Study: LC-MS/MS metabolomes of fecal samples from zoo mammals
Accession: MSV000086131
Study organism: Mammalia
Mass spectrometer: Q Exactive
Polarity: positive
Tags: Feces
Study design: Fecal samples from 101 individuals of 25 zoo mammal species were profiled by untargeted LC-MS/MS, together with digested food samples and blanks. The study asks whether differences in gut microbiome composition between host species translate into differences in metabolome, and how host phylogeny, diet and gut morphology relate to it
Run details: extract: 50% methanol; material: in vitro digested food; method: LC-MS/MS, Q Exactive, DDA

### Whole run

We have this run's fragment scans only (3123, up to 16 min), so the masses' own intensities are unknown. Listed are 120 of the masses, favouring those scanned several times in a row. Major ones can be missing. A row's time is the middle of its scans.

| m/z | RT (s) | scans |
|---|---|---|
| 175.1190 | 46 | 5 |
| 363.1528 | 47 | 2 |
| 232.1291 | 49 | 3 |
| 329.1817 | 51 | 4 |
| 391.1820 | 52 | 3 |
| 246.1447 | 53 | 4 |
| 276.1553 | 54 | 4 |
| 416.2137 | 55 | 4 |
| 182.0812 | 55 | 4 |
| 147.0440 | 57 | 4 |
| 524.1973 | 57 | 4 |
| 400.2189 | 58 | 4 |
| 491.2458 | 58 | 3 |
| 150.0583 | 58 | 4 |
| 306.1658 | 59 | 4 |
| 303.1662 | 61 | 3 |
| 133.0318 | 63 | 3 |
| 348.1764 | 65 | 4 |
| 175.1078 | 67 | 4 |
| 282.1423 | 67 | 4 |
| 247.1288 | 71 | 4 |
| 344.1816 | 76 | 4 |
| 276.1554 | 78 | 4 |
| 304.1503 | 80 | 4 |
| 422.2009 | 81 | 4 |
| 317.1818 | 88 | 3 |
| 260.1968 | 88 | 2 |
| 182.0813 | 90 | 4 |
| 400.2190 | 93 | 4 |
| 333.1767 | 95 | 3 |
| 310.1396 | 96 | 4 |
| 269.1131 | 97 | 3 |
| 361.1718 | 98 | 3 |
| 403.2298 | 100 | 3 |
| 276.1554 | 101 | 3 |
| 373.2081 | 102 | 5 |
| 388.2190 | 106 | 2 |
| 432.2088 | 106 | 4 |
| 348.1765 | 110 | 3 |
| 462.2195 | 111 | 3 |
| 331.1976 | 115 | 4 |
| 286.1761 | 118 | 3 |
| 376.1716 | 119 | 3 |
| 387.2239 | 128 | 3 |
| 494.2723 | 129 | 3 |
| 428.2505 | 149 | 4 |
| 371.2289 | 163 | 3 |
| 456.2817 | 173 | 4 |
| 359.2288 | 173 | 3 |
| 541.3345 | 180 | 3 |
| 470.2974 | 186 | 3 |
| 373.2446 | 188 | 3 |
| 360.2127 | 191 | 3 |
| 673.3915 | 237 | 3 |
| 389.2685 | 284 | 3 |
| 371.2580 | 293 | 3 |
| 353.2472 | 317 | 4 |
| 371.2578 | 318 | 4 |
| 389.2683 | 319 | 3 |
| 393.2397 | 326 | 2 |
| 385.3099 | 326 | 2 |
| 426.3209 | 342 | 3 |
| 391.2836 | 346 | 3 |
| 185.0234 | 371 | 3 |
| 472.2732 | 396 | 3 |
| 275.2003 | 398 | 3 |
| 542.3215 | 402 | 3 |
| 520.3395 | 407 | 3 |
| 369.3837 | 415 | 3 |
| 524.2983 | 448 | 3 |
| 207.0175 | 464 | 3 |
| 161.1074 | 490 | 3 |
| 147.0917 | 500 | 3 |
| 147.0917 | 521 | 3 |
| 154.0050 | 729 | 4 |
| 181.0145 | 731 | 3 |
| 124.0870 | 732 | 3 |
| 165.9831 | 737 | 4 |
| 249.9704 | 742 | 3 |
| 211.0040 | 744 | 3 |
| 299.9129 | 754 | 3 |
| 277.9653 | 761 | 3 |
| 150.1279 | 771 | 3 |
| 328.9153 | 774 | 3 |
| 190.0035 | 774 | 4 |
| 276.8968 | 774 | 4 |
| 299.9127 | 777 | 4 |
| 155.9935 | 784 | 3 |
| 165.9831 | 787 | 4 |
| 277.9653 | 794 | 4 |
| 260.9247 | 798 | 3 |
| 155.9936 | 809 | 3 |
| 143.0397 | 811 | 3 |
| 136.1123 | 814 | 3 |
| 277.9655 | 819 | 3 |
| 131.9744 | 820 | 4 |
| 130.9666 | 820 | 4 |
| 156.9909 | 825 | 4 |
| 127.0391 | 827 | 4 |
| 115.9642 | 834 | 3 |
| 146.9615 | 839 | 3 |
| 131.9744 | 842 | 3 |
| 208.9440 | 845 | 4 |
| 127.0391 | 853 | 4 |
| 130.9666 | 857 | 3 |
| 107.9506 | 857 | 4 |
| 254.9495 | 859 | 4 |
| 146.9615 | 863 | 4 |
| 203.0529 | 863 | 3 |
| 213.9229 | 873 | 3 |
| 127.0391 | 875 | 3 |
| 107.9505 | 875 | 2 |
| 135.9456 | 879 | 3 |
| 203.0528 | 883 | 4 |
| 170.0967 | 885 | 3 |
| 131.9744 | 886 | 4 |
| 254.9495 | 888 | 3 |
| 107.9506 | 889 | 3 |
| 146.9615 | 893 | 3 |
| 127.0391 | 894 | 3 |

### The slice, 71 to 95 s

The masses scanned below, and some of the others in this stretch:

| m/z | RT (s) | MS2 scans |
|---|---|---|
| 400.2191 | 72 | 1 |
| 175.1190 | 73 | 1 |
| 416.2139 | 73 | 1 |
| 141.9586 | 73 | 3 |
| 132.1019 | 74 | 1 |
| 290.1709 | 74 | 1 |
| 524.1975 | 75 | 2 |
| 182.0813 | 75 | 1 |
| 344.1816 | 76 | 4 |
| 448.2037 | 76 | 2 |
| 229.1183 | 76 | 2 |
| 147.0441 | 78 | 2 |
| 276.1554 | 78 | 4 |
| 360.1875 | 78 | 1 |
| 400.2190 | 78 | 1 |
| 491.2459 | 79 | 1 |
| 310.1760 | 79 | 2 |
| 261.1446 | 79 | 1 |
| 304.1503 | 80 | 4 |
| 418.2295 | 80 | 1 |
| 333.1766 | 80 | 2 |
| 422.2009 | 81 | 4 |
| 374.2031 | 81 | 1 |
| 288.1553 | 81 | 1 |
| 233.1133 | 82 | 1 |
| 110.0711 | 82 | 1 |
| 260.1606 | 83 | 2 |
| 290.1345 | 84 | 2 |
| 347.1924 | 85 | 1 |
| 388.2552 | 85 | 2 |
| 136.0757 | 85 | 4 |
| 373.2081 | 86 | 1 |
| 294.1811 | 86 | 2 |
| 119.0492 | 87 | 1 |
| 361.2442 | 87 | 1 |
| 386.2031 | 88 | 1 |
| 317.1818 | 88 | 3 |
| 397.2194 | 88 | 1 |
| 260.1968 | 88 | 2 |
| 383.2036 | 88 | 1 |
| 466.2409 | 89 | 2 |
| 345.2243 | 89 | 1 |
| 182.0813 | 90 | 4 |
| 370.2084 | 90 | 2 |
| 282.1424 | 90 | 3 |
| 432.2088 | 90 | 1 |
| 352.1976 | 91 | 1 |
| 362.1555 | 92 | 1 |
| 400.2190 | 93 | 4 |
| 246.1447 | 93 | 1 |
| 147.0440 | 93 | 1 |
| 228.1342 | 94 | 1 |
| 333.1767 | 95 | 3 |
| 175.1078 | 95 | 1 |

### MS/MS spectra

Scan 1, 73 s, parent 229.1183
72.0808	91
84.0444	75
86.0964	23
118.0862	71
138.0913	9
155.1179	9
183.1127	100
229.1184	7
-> Composition C10H17N2O4+; not identified further.
Fragment ions:
- 72.0808 C4H10N+
- 84.0444 C4H6NO+
- 86.0964 C5H12N+
- 118.0862 C5H12NO2+
- 138.0913 C8H12NO+
- 155.1179 C8H15N2O+
- 183.1127 C9H15N2O2+
- 229.1184 C10H17N2O4+ precursor

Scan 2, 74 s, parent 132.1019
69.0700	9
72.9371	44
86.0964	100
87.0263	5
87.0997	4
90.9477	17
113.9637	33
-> Composition C6H14NO2+; not identified further. Likely class: Carboxylic acids and derivatives. May be an in-source fragment.
Fragment ions:
- 69.0700 C5H9+
- 86.0964 C5H12N+

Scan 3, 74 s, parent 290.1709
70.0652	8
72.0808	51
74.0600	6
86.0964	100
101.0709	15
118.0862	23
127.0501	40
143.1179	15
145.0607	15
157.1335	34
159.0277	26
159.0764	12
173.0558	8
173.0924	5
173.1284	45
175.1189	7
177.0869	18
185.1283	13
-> Ion C12H24N3O5+, likely [M+H]+ of C12H23N3O5; structure open.
Chance of each structure for C12H23N3O5 [M+H]+:
- Leu-Ala-Ser, CC(C)CC(N)C(=O)NC(C)C(=O)NC(CO)C(=O)O: 0.14
- other: 0.86
Fragment ions:
- 70.0652 C4H8N+
- 72.0808 C4H10N+
- 74.0600 C3H8NO+
- 86.0964 C5H12N+
- 101.0709 C4H9N2O+
- 118.0862 C5H12NO2+
- 127.0501 C5H7N2O2+
- 143.1179 C7H15N2O+
- 145.0607 C5H9N2O3+
- 157.1335 C8H17N2O+
- 159.0277 C4H5N3O4+•
- 159.0764 C6H11N2O3+
- 173.0558 C6H9N2O4+
- 173.0924 C7H13N2O3+
- 173.1284 C8H17N2O2+
- 177.0869 C6H13N2O4+
- 185.1283 C9H17N2O2+

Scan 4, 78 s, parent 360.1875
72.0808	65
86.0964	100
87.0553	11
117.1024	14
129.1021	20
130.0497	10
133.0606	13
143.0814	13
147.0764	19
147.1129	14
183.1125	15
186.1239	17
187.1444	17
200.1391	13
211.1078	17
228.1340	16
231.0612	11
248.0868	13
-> Ion C14H26N5O6+, likely [M+H]+ of C14H25N5O6; structure open.
Chance of each structure for C14H25N5O6 [M+H]+:
- CC(C)C(N)C(=O)NCC(=O)NCC(=O)NC(CCC(N)=O)C(=O)O (in silico): 0.19
- other: 0.81
Fragment ions:
- 72.0808 C4H10N+
- 86.0964 C5H12N+
- 87.0553 C3H7N2O+
- 117.1024 C5H13N2O+
- 129.1021 C6H13N2O+
- 130.0497 C5H8NO3+
- 133.0606 C4H9N2O3+
- 143.0814 C6H11N2O2+
- 147.0764 C5H11N2O3+
- 147.1129 C6H15N2O2+
- 183.1125 C9H15N2O2+
- 186.1239 C8H16N3O2+
- 187.1444 C9H19N2O2+
- 200.1391 C9H18N3O2+
- 211.1078 C10H15N2O3+
- 228.1340 C10H18N3O3+
- 231.0612 C8H11N2O6+
- 248.0868 C8H14N3O6+

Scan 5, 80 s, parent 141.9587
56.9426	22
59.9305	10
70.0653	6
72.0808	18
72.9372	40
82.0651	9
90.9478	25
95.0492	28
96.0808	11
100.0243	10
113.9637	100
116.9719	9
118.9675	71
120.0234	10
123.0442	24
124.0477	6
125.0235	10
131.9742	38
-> Reads as inorganic or metal-containing ion. A better scan would help confirm this.

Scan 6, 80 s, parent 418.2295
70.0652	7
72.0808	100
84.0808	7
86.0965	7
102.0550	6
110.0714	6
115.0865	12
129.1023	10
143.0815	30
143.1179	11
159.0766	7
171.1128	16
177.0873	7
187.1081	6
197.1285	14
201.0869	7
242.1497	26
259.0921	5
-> Ion C17H32N5O7+, likely [M+H]+ of C17H31N5O7; structure open.
Fragment ions:
- 70.0652 C4H8N+
- 72.0808 C4H10N+
- 84.0808 C5H10N+
- 86.0965 C5H12N+
- 102.0550 C4H8NO2+
- 110.0714 C5H8N3+
- 115.0865 C5H11N2O+
- 129.1023 C6H13N2O+
- 143.0815 C6H11N2O2+
- 143.1179 C7H15N2O+
- 159.0766 C6H11N2O3+
- 171.1128 C8H15N2O2+
- 177.0873 C6H13N2O4+
- 187.1081 C8H15N2O3+
- 197.1285 C10H17N2O2+
- 201.0869 C8H13N2O4+
- 242.1497 C11H20N3O3+
- 259.0921 C10H15N2O6+

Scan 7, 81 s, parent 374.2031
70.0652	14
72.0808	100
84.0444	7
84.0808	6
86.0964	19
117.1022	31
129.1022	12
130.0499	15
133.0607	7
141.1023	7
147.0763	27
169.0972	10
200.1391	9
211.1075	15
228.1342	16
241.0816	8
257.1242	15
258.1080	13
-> [M+H]+ of C15H27N5O6; a weak lead is Val-Gln-Gln, CC(C)C(N)C(=O)NC(CCC(N)=O)C(=O)NC(CCC(N)=O)C(=O)O or something close to it.
Fragment ions:
- 70.0652 C4H8N+
- 72.0808 C4H10N+
- 84.0444 C4H6NO+
- 84.0808 C5H10N+
- 86.0964 C5H12N+
- 117.1022 C5H13N2O+
- 129.1022 C6H13N2O+
- 130.0499 C5H8NO3+
- 133.0607 C4H9N2O3+
- 141.1023 C7H13N2O+
- 147.0763 C5H11N2O3+
- 169.0972 C8H13N2O2+
- 200.1391 C9H18N3O2+
- 211.1075 C10H15N2O3+
- 228.1342 C10H18N3O3+
- 241.0816 C10H13N2O5+
- 257.1242 C10H17N4O4+
- 258.1080 C10H16N3O5+

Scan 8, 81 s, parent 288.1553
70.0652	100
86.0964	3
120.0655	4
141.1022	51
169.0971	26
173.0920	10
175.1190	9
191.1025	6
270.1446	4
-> Ion C12H22N3O5+, likely [M+H]+ of C12H21N3O5; structure open.
Chance of each structure for C12H21N3O5 [M+H]+:
- Pro-Ala-Thr, CC(NC(=O)C1CCCN1)C(=O)NC(C(=O)O)C(C)O: 0.50
- other: 0.50
Fragment ions:
- 70.0652 C4H8N+
- 141.1022 C7H13N2O+
- 169.0971 C8H13N2O2+
- 173.0920 C7H13N2O3+
- 191.1025 C7H15N2O4+
- 270.1446 C12H20N3O4+

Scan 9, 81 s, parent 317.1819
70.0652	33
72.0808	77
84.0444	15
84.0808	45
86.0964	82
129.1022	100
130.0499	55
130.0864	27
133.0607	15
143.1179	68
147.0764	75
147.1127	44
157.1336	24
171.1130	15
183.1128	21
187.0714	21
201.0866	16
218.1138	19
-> Ion C13H25N4O5+, likely [M+H]+ of C13H24N4O5; structure open.
Fragment ions:
- 70.0652 C4H8N+
- 72.0808 C4H10N+
- 84.0444 C4H6NO+
- 84.0808 C5H10N+
- 86.0964 C5H12N+
- 129.1022 C6H13N2O+
- 130.0499 C5H8NO3+
- 130.0864 C6H12NO2+
- 133.0607 C4H9N2O3+
- 143.1179 C7H15N2O+
- 147.0764 C5H11N2O3+
- 147.1127 C6H15N2O2+
- 157.1336 C8H17N2O+
- 171.1130 C8H15N2O2+
- 183.1128 C9H15N2O2+
- 187.0714 C7H11N2O4+
- 201.0866 C8H13N2O4+
- 218.1138 C8H16N3O4+

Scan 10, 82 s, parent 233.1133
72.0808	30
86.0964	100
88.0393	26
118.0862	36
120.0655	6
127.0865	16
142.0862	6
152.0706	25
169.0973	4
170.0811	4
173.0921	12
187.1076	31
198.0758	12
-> Ion C9H17N2O5+, likely [M+H]+ of C9H16N2O5; structure open.
Chance of each structure for C9H16N2O5 [M+H]+:
- Aspartyl-Valine, CC(C)C(NC(=O)C(N)CC(=O)O)C(=O)O: 0.18
- other: 0.82
Fragment ions:
- 72.0808 C4H10N+
- 86.0964 C5H12N+
- 88.0393 C3H6NO2+
- 118.0862 C5H12NO2+
- 120.0655 C4H10NO3+
- 127.0865 C6H11N2O+
- 142.0862 C7H12NO2+
- 152.0706 C8H10NO2+
- 169.0973 C8H13N2O2+
- 173.0921 C7H13N2O3+
- 187.1076 C8H15N2O3+
- 198.0758 C9H12NO4+

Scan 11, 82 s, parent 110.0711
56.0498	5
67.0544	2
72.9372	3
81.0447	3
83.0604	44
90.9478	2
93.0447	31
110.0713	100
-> Composition C5H8N3+; not identified further. May be an in-source fragment.
Fragment ions:
- 56.0498 C3H6N+
- 81.0447 C4H5N2+
- 83.0604 C4H7N2+
- 93.0447 C5H5N2+
- 110.0713 C5H8N3+ precursor

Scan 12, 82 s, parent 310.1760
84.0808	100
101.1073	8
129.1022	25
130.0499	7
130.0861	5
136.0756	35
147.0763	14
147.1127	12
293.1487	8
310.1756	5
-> [M+H]+ of C15H23N3O4; a weak lead is H-Lys-Tyr-OH, NCCCCC(N)C(=O)NC(Cc1ccc(O)cc1)C(=O)O or something close to it.
Chance of each structure for C15H23N3O4 [M+H]+:
- H-Lys-Tyr-OH, NCCCCC(N)C(=O)NC(Cc1ccc(O)cc1)C(=O)O: 0.39
- tyrosyllysine, NCCCCC(NC(=O)C(N)Cc1ccc(O)cc1)C(=O)O: 0.16
- other: 0.45
Fragment ions:
- 84.0808 C5H10N+
- 101.1073 C5H13N2+
- 129.1022 C6H13N2O+
- 130.0499 C5H8NO3+
- 130.0861 C6H12NO2+
- 136.0756 C8H10NO+
- 147.0763 C5H11N2O3+
- 147.1127 C6H15N2O2+
- 293.1487 C15H21N2O4+
- 310.1756 C15H24N3O4+ precursor

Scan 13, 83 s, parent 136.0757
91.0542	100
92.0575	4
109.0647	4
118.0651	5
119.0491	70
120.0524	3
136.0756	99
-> Composition C8H10NO+; not identified further. May be an in-source fragment.
Fragment ions:
- 91.0542 C7H7+
- 118.0651 C8H8N+
- 119.0491 C8H7O+
- 136.0756 C8H10NO+ precursor

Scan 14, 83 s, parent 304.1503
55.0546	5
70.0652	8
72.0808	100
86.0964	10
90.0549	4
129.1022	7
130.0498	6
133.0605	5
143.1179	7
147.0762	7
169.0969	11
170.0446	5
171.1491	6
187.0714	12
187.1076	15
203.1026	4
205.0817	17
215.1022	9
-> Ion C12H22N3O6+, likely [M+H]+ of C12H21N3O6; structure open.
Chance of each structure for C12H21N3O6 [M+H]+:
- Val-Glu-Gly, CC(C)C(N)C(=O)NC(CCC(=O)O)C(=O)NCC(=O)O: 0.13
- other: 0.87
Fragment ions:
- 55.0546 C4H7+
- 70.0652 C4H8N+
- 72.0808 C4H10N+
- 86.0964 C5H12N+
- 90.0549 C3H8NO2+
- 129.1022 C6H13N2O+
- 130.0498 C5H8NO3+
- 133.0605 C4H9N2O3+
- 143.1179 C7H15N2O+
- 147.0762 C5H11N2O3+
- 169.0969 C8H13N2O2+
- 170.0446 C7H8NO4+
- 171.1491 C9H19N2O+
- 187.0714 C7H11N2O4+
- 187.1076 C8H15N2O3+
- 205.0817 C7H13N2O5+
- 215.1022 C9H15N2O4+

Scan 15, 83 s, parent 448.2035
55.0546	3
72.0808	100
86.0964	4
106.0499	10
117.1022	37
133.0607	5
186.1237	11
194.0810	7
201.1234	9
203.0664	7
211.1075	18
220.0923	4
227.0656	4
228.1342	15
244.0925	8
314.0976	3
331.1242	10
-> Ion C17H30N5O9+, likely [M+H]+ of C17H29N5O9; structure open.
Fragment ions:
- 72.0808 C4H10N+
- 86.0964 C5H12N+
- 106.0499 C3H8NO3+
- 117.1022 C5H13N2O+
- 133.0607 C4H9N2O3+
- 186.1237 C8H16N3O2+
- 194.0810 C10H12NO3+
- 201.1234 C9H17N2O3+
- 203.0664 C7H11N2O5+
- 211.1075 C10H15N2O3+
- 228.1342 C10H18N3O3+
- 244.0925 C9H14N3O5+
- 331.1242 C12H19N4O7+

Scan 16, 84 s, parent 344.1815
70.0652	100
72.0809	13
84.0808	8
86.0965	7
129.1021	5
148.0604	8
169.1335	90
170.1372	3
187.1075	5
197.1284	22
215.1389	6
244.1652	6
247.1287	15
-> [M+H]+ of C15H25N3O6; probably Pro-Val-Glu, CC(C)C(NC(=O)C1CCCN1)C(=O)NC(CCC(=O)O)C(=O)O or a near isomer.
Fragment ions:
- 70.0652 C4H8N+
- 72.0809 C4H10N+
- 84.0808 C5H10N+
- 86.0965 C5H12N+
- 129.1021 C6H13N2O+
- 148.0604 C5H10NO4+
- 169.1335 C9H17N2O+
- 187.1075 C8H15N2O3+
- 197.1284 C10H17N2O2+
- 215.1389 C10H19N2O3+
- 244.1652 C11H22N3O3+
- 247.1287 C10H19N2O5+

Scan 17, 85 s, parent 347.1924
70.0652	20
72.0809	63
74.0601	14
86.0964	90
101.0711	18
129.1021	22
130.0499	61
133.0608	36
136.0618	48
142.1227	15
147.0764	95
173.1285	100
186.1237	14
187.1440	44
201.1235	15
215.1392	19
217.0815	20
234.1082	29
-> Ion C14H27N4O6+, likely [M+H]+ of C14H26N4O6; structure open.
Fragment ions:
- 70.0652 C4H8N+
- 72.0809 C4H10N+
- 74.0601 C3H8NO+
- 86.0964 C5H12N+
- 101.0711 C4H9N2O+
- 129.1021 C6H13N2O+
- 130.0499 C5H8NO3+
- 133.0608 C4H9N2O3+
- 142.1227 C8H16NO+
- 147.0764 C5H11N2O3+
- 173.1285 C8H17N2O2+
- 186.1237 C8H16N3O2+
- 187.1440 C9H19N2O2+
- 201.1235 C9H17N2O3+
- 215.1392 C10H19N2O3+
- 217.0815 C8H13N2O5+
- 234.1082 C8H16N3O5+

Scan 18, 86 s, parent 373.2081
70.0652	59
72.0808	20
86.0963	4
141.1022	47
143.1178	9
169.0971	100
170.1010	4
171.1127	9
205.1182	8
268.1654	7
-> Composition C16H29N4O6+; not identified further. Likely class: Polypeptides.
Fragment ions:
- 70.0652 C4H8N+
- 72.0808 C4H10N+
- 86.0963 C5H12N+
- 141.1022 C7H13N2O+
- 143.1178 C7H15N2O+
- 169.0971 C8H13N2O2+
- 171.1127 C8H15N2O2+
- 205.1182 C8H17N2O4+
- 268.1654 C13H22N3O3+

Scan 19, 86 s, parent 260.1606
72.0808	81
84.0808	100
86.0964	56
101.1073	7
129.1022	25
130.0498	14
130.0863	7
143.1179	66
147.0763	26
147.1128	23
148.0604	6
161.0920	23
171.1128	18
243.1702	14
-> Ion C11H22N3O4+, likely [M+H]+ of C11H21N3O4; structure open.
Fragment ions:
- 72.0808 C4H10N+
- 84.0808 C5H10N+
- 86.0964 C5H12N+
- 101.1073 C5H13N2+
- 129.1022 C6H13N2O+
- 130.0498 C5H8NO3+
- 130.0863 C6H12NO2+
- 143.1179 C7H15N2O+
- 147.0763 C5H11N2O3+
- 147.1128 C6H15N2O2+
- 148.0604 C5H10NO4+
- 161.0920 C6H13N2O3+
- 171.1128 C8H15N2O2+

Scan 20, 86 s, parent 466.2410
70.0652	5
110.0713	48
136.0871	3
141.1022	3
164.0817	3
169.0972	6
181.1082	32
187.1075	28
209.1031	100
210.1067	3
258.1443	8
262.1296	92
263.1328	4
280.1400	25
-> Ion C20H32N7O6+, likely [M+H]+ of C20H31N7O6; structure open.
Chance of each structure for C20H31N7O6 [M+H]+:
- CC(N)C(=O)NC(Cc1cnc[nH]1)C(=O)NC(C)C(=O)N1CCCC1C(=O)NC(C)C(=O)O (in silico): 0.20
- other: 0.80
Fragment ions:
- 70.0652 C4H8N+
- 110.0713 C5H8N3+
- 169.0972 C8H13N2O2+
- 181.1082 C8H13N4O+
- 187.1075 C8H15N2O3+
- 209.1031 C9H13N4O2+
- 258.1443 C11H20N3O4+
- 262.1296 C12H16N5O2+
- 280.1400 C12H18N5O3+

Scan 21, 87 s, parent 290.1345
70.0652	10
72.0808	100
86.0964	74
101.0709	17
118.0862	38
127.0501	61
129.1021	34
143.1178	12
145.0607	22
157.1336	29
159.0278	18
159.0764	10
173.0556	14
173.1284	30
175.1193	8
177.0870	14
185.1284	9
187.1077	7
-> Ion C11H20N3O6+, likely [M+H]+ of C11H19N3O6; structure open.
Chance of each structure for C11H19N3O6 [M+H]+:
- Gly-Asp-Val, CC(C)C(NC(=O)C(CC(=O)O)NC(=O)CN)C(=O)O: 0.47
- other: 0.53
Fragment ions:
- 70.0652 C4H8N+
- 72.0808 C4H10N+
- 86.0964 C5H12N+
- 101.0709 C4H9N2O+
- 118.0862 C5H12NO2+
- 127.0501 C5H7N2O2+
- 129.1021 C6H13N2O+
- 143.1178 C7H15N2O+
- 145.0607 C5H9N2O3+
- 157.1336 C8H17N2O+
- 159.0278 C4H5N3O4+•
- 159.0764 C6H11N2O3+
- 173.0556 C6H9N2O4+
- 173.1284 C8H17N2O2+
- 177.0870 C6H13N2O4+
- 185.1284 C9H17N2O2+
- 187.1077 C8H15N2O3+

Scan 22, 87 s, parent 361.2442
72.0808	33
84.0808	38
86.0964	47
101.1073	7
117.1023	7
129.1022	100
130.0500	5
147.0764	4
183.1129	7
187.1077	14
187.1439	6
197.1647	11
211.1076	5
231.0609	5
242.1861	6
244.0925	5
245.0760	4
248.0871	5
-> [M+H]+ of C16H32N4O5; a weak lead is Leu-Lys-Thr, CC(C)CC(N)C(=O)NC(CCCCN)C(=O)NC(C(=O)O)C(C)O or something close to it.
Fragment ions:
- 72.0808 C4H10N+
- 84.0808 C5H10N+
- 86.0964 C5H12N+
- 101.1073 C5H13N2+
- 117.1023 C5H13N2O+
- 129.1022 C6H13N2O+
- 130.0500 C5H8NO3+
- 147.0764 C5H11N2O3+
- 183.1129 C9H15N2O2+
- 187.1077 C8H15N2O3+
- 187.1439 C9H19N2O2+
- 197.1647 C11H21N2O+
- 242.1861 C12H24N3O2+

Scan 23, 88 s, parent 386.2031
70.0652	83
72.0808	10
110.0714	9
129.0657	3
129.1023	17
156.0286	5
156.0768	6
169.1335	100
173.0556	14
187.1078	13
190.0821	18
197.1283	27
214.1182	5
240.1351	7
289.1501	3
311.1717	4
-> Ion C16H28N5O6+, likely [M+H]+ of C16H27N5O6; structure open.
Chance of each structure for C16H27N5O6 [M+H]+:
- CC(C)C(N)C(=O)N1CCCC1C(=O)NCC(=O)NCC(=O)NCC(=O)O: 0.09
- CC(C)C(NC(=O)C1CCCN1)C(=O)NC(CC(N)=O)C(=O)NCC(=O)O (in silico): 0.05
- CC(C)C(NC(=O)C1CCCN1)C(=O)NCC(=O)NC(CC(N)=O)C(=O)O (in silico): 0.04
- other: 0.82
Fragment ions:
- 70.0652 C4H8N+
- 72.0808 C4H10N+
- 110.0714 C5H8N3+
- 129.1023 C6H13N2O+
- 156.0286 C6H6NO4+
- 156.0768 C6H10N3O2+
- 169.1335 C9H17N2O+
- 173.0556 C6H9N2O4+
- 187.1078 C8H15N2O3+
- 190.0821 C6H12N3O4+
- 197.1283 C10H17N2O2+
- 214.1182 C9H16N3O3+
- 240.1351 C11H18N3O3+

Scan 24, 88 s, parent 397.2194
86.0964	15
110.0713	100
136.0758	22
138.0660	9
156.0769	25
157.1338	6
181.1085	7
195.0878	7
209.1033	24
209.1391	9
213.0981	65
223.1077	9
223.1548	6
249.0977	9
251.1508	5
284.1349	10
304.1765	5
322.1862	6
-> Ion C17H29N6O5+, likely [M+H]+ of C17H28N6O5; structure open.
Fragment ions:
- 86.0964 C5H12N+
- 110.0713 C5H8N3+
- 136.0758 C8H10NO+
- 138.0660 C6H8N3O+
- 156.0769 C6H10N3O2+
- 157.1338 C8H17N2O+
- 181.1085 C8H13N4O+
- 195.0878 C8H11N4O2+
- 209.1033 C9H13N4O2+
- 213.0981 C8H13N4O3+
- 223.1077 C11H15N2O3+
- 249.0977 C11H13N4O3+
- 251.1508 C12H19N4O2+
- 284.1349 C11H18N5O4+
- 304.1765 C15H22N5O2+

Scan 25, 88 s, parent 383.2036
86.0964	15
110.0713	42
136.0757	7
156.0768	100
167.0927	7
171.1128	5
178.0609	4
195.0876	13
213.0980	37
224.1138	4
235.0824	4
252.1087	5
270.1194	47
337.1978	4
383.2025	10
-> Ion C16H27N6O5+, likely [M+H]+ of C16H26N6O5; structure open. Likely class: Polypeptides.
Chance of each structure for C16H26N6O5 [M+H]+:
- CC(N)C(=O)NC(C(=O)NCC(=O)NC(Cc1cnc[nH]1)C(=O)O)C(C)C (in silico): 0.18
- other: 0.82
Fragment ions:
- 86.0964 C5H12N+
- 110.0713 C5H8N3+
- 136.0757 C8H10NO+
- 156.0768 C6H10N3O2+
- 167.0927 C7H11N4O+
- 171.1128 C8H15N2O2+
- 195.0876 C8H11N4O2+
- 213.0980 C8H13N4O3+
- 252.1087 C10H14N5O3+
- 270.1194 C10H16N5O4+
- 337.1978 C15H25N6O3+
- 383.2025 C16H27N6O5+ precursor

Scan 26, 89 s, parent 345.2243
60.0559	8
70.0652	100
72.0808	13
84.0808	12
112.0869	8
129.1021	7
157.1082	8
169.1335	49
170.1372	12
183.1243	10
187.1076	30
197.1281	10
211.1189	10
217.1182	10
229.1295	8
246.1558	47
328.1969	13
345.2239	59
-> Ion C14H29N6O4+, likely [M+H]+ of C14H28N6O4; structure open.
Chance of each structure for C14H28N6O4 [M+H]+:
- Val-Arg-Ala, CC(NC(=O)C(CCCN=C(N)N)NC(=O)C(N)C(C)C)C(=O)O: 0.28
- other: 0.72
Fragment ions:
- 70.0652 C4H8N+
- 72.0808 C4H10N+
- 84.0808 C5H10N+
- 112.0869 C5H10N3+
- 129.1021 C6H13N2O+
- 157.1082 C6H13N4O+
- 169.1335 C9H17N2O+
- 183.1243 C8H15N4O+
- 187.1076 C8H15N2O3+
- 197.1281 C10H17N2O2+
- 211.1189 C9H15N4O2+
- 217.1182 C9H17N2O4+
- 229.1295 C9H17N4O3+
- 246.1558 C9H20N5O3+
- 328.1969 C14H26N5O4+
- 345.2239 C14H29N6O4+ precursor

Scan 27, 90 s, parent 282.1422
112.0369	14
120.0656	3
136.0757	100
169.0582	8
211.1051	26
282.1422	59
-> Ion C11H21N3NaO4+, likely [M+Na]+ of C11H21N3O4; structure open.
Fragment ions:
- 112.0369 C3H7NNaO2+
- 136.0757 C8H10NO+
- 169.0582 C5H10N2NaO3+
- 211.1051 C8H16N2NaO3+
- 282.1422 C11H21N3NaO4+ precursor

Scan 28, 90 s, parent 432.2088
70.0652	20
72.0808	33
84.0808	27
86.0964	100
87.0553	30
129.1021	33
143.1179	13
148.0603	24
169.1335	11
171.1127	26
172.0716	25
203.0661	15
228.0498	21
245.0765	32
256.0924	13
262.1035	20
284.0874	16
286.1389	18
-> Ion C17H30N5O8+, likely [M+H]+ of C17H29N5O8; structure open.
Chance of each structure for C17H29N5O8 [M+H]+:
- CCC(C)C(N)C(=O)NCC(=O)NC(CC(N)=O)C(=O)NC(CCC(=O)O)C(=O)O (in silico): 0.10
- other: 0.90
Fragment ions:
- 70.0652 C4H8N+
- 72.0808 C4H10N+
- 84.0808 C5H10N+
- 86.0964 C5H12N+
- 87.0553 C3H7N2O+
- 129.1021 C6H13N2O+
- 143.1179 C7H15N2O+
- 148.0603 C5H10NO4+
- 169.1335 C9H17N2O+
- 171.1127 C8H15N2O2+
- 172.0716 C6H10N3O3+
- 203.0661 C7H11N2O5+
- 228.0498 C9H10NO6+
- 245.0765 C9H13N2O6+
- 256.0924 C10H14N3O5+
- 262.1035 C9H16N3O6+
- 284.0874 C11H14N3O6+
- 286.1389 C12H20N3O5+

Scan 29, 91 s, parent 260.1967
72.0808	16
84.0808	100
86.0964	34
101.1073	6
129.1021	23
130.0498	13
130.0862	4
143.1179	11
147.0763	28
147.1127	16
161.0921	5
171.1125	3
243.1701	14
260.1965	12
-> H-Lys-Leu-OH, CC(C)CC(NC(=O)C(N)CCCCN)C(=O)O or a close isomer (C12H25N3O3, [M+H]+).
Chance of each structure for C12H25N3O3 [M+H]+:
- H-Lys-Leu-OH, CC(C)CC(NC(=O)C(N)CCCCN)C(=O)O: 0.32
- Lysyl-Isoleucine, CCC(C)C(NC(=O)C(N)CCCCN)C(=O)O: 0.04
- other: 0.64
Fragment ions:
- 72.0808 C4H10N+
- 84.0808 C5H10N+
- 86.0964 C5H12N+
- 101.1073 C5H13N2+
- 129.1021 C6H13N2O+
- 130.0498 C5H8NO3+
- 130.0862 C6H12NO2+
- 143.1179 C7H15N2O+
- 147.0763 C5H11N2O3+
- 147.1127 C6H15N2O2+
- 161.0921 C6H13N2O3+
- 243.1701 C12H23N2O3+
- 260.1965 C12H26N3O3+ precursor

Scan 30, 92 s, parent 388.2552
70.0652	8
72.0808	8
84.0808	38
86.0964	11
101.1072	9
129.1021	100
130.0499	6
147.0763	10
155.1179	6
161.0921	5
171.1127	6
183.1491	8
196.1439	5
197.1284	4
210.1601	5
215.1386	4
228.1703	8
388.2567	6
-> Ion C17H34N5O5+, likely [M+H]+ of C17H33N5O5; structure open. Likely class: Polypeptides.
Chance of each structure for C17H33N5O5 [M+H]+:
- Lys-Leu-Gln, CC(C)CC(NC(=O)C(N)CCCCN)C(=O)NC(CCC(N)=O)C(=O)O: 0.14
- Lys-Ile-Gln, CCC(C)C(NC(=O)C(N)CCCCN)C(=O)NC(CCC(N)=O)C(=O)O: 0.04
- other: 0.82
Fragment ions:
- 70.0652 C4H8N+
- 72.0808 C4H10N+
- 84.0808 C5H10N+
- 86.0964 C5H12N+
- 101.1072 C5H13N2+
- 129.1021 C6H13N2O+
- 130.0499 C5H8NO3+
- 147.0763 C5H11N2O3+
- 155.1179 C8H15N2O+
- 161.0921 C6H13N2O3+
- 171.1127 C8H15N2O2+
- 183.1491 C10H19N2O+
- 196.1439 C10H18N3O+
- 197.1284 C10H17N2O2+
- 210.1601 C11H20N3O+
- 228.1703 C11H22N3O2+
- 388.2567 C17H34N5O5+ precursor

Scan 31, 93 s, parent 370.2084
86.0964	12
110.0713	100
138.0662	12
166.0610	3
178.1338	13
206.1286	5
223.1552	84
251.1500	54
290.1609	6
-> [M+H]+ of C16H27N5O5; a weak lead is CCC(C)C(NC(=O)C(N)Cc1cnc[nH]1)C(=O)NC(C(=O)O)C(C)O or something close to it.
Fragment ions:
- 86.0964 C5H12N+
- 110.0713 C5H8N3+
- 138.0662 C6H8N3O+
- 178.1338 C10H16N3+
- 206.1286 C11H16N3O+
- 223.1552 C11H19N4O+
- 251.1500 C12H19N4O2+
- 290.1609 C14H20N5O2+

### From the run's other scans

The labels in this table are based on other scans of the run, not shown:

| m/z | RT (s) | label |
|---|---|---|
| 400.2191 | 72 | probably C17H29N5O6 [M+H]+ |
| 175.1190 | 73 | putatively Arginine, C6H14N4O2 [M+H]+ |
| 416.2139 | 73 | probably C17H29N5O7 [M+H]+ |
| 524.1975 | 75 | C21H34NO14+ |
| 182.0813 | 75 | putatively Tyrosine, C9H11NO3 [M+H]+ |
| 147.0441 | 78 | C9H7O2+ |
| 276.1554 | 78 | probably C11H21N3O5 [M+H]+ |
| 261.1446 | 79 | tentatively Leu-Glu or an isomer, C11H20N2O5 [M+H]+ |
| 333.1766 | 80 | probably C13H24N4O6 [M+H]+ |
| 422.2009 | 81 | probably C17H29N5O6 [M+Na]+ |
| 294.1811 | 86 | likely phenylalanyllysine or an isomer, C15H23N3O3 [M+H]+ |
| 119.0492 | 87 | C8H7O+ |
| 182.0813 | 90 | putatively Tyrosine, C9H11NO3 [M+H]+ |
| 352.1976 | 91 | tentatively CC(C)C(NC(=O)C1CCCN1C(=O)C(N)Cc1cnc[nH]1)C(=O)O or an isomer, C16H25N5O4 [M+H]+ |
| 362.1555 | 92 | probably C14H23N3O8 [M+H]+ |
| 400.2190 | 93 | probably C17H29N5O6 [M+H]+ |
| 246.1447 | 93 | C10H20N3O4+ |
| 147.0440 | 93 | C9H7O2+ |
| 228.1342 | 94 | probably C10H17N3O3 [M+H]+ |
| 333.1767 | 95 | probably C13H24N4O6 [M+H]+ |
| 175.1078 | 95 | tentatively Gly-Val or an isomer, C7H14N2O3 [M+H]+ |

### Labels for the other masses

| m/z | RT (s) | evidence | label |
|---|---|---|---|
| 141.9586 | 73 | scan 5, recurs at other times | probably an inorganic or metal-containing ion (perhaps background, or a peak's tail) |
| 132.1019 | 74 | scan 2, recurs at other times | C6H14NO2+ (perhaps background, or a peak's tail) |
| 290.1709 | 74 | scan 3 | probably C12H23N3O5 [M+H]+ |
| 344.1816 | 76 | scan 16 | likely Pro-Val-Glu or an isomer, C15H25N3O6 [M+H]+ |
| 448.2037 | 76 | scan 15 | probably C17H29N5O9 [M+H]+ |
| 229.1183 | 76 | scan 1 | C10H17N2O4+ |
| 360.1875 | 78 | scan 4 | probably C14H25N5O6 [M+H]+ |
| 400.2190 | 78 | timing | probably [M+H-H2O]+ of the molecule that gives 418.2295 (C17H31N5O7) |
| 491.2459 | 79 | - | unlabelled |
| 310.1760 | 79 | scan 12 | tentatively H-Lys-Tyr-OH or an isomer, C15H23N3O4 [M+H]+ |
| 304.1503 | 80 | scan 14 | probably C12H21N3O6 [M+H]+ |
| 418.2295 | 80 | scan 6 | probably C17H31N5O7 [M+H]+ |
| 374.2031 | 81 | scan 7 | tentatively Val-Gln-Gln or an isomer, C15H27N5O6 [M+H]+ |
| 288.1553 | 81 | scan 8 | probably C12H21N3O5 [M+H]+ |
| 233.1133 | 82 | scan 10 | probably C9H16N2O5 [M+H]+ |
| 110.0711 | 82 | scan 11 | C5H8N3+ |
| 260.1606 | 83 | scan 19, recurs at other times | probably C11H21N3O4 [M+H]+ (perhaps background, or a peak's tail) |
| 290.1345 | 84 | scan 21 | probably C11H19N3O6 [M+H]+ |
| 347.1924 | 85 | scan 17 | probably C14H26N4O6 [M+H]+ |
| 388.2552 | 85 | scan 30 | probably C17H33N5O5 [M+H]+ |
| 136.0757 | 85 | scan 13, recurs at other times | C8H10NO+ (perhaps background, or a peak's tail) |
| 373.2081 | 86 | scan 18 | C16H29N4O6+ |
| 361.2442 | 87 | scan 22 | tentatively Leu-Lys-Thr or an isomer, C16H32N4O5 [M+H]+ |
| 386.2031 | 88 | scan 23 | probably C16H27N5O6 [M+H]+ |
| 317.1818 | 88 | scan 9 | probably C13H24N4O5 [M+H]+ |
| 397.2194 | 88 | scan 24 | probably C17H28N6O5 [M+H]+ |
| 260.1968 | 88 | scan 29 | H-Lys-Leu-OH or an isomer, C12H25N3O3 [M+H]+ |
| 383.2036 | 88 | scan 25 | probably C16H26N6O5 [M+H]+ |
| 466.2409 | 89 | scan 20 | probably C20H31N7O6 [M+H]+ |
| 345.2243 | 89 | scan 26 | probably C14H28N6O4 [M+H]+ |
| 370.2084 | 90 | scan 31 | tentatively CCC(C)C(NC(=O)C(N)Cc1cnc[nH]1)C(=O)NC(C(=O)O)C(C)O or an isomer, C16H27N5O5 [M+H]+ |
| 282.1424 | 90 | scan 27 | probably C11H21N3O4 [M+Na]+ |
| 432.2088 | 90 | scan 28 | probably C17H29N5O8 [M+H]+ |

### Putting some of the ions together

- At 80 s, 2 masses probably come from one molecule, C17H31N5O7: 418.2295 [M+H]+ and 400.2190 [M+H-H2O]+.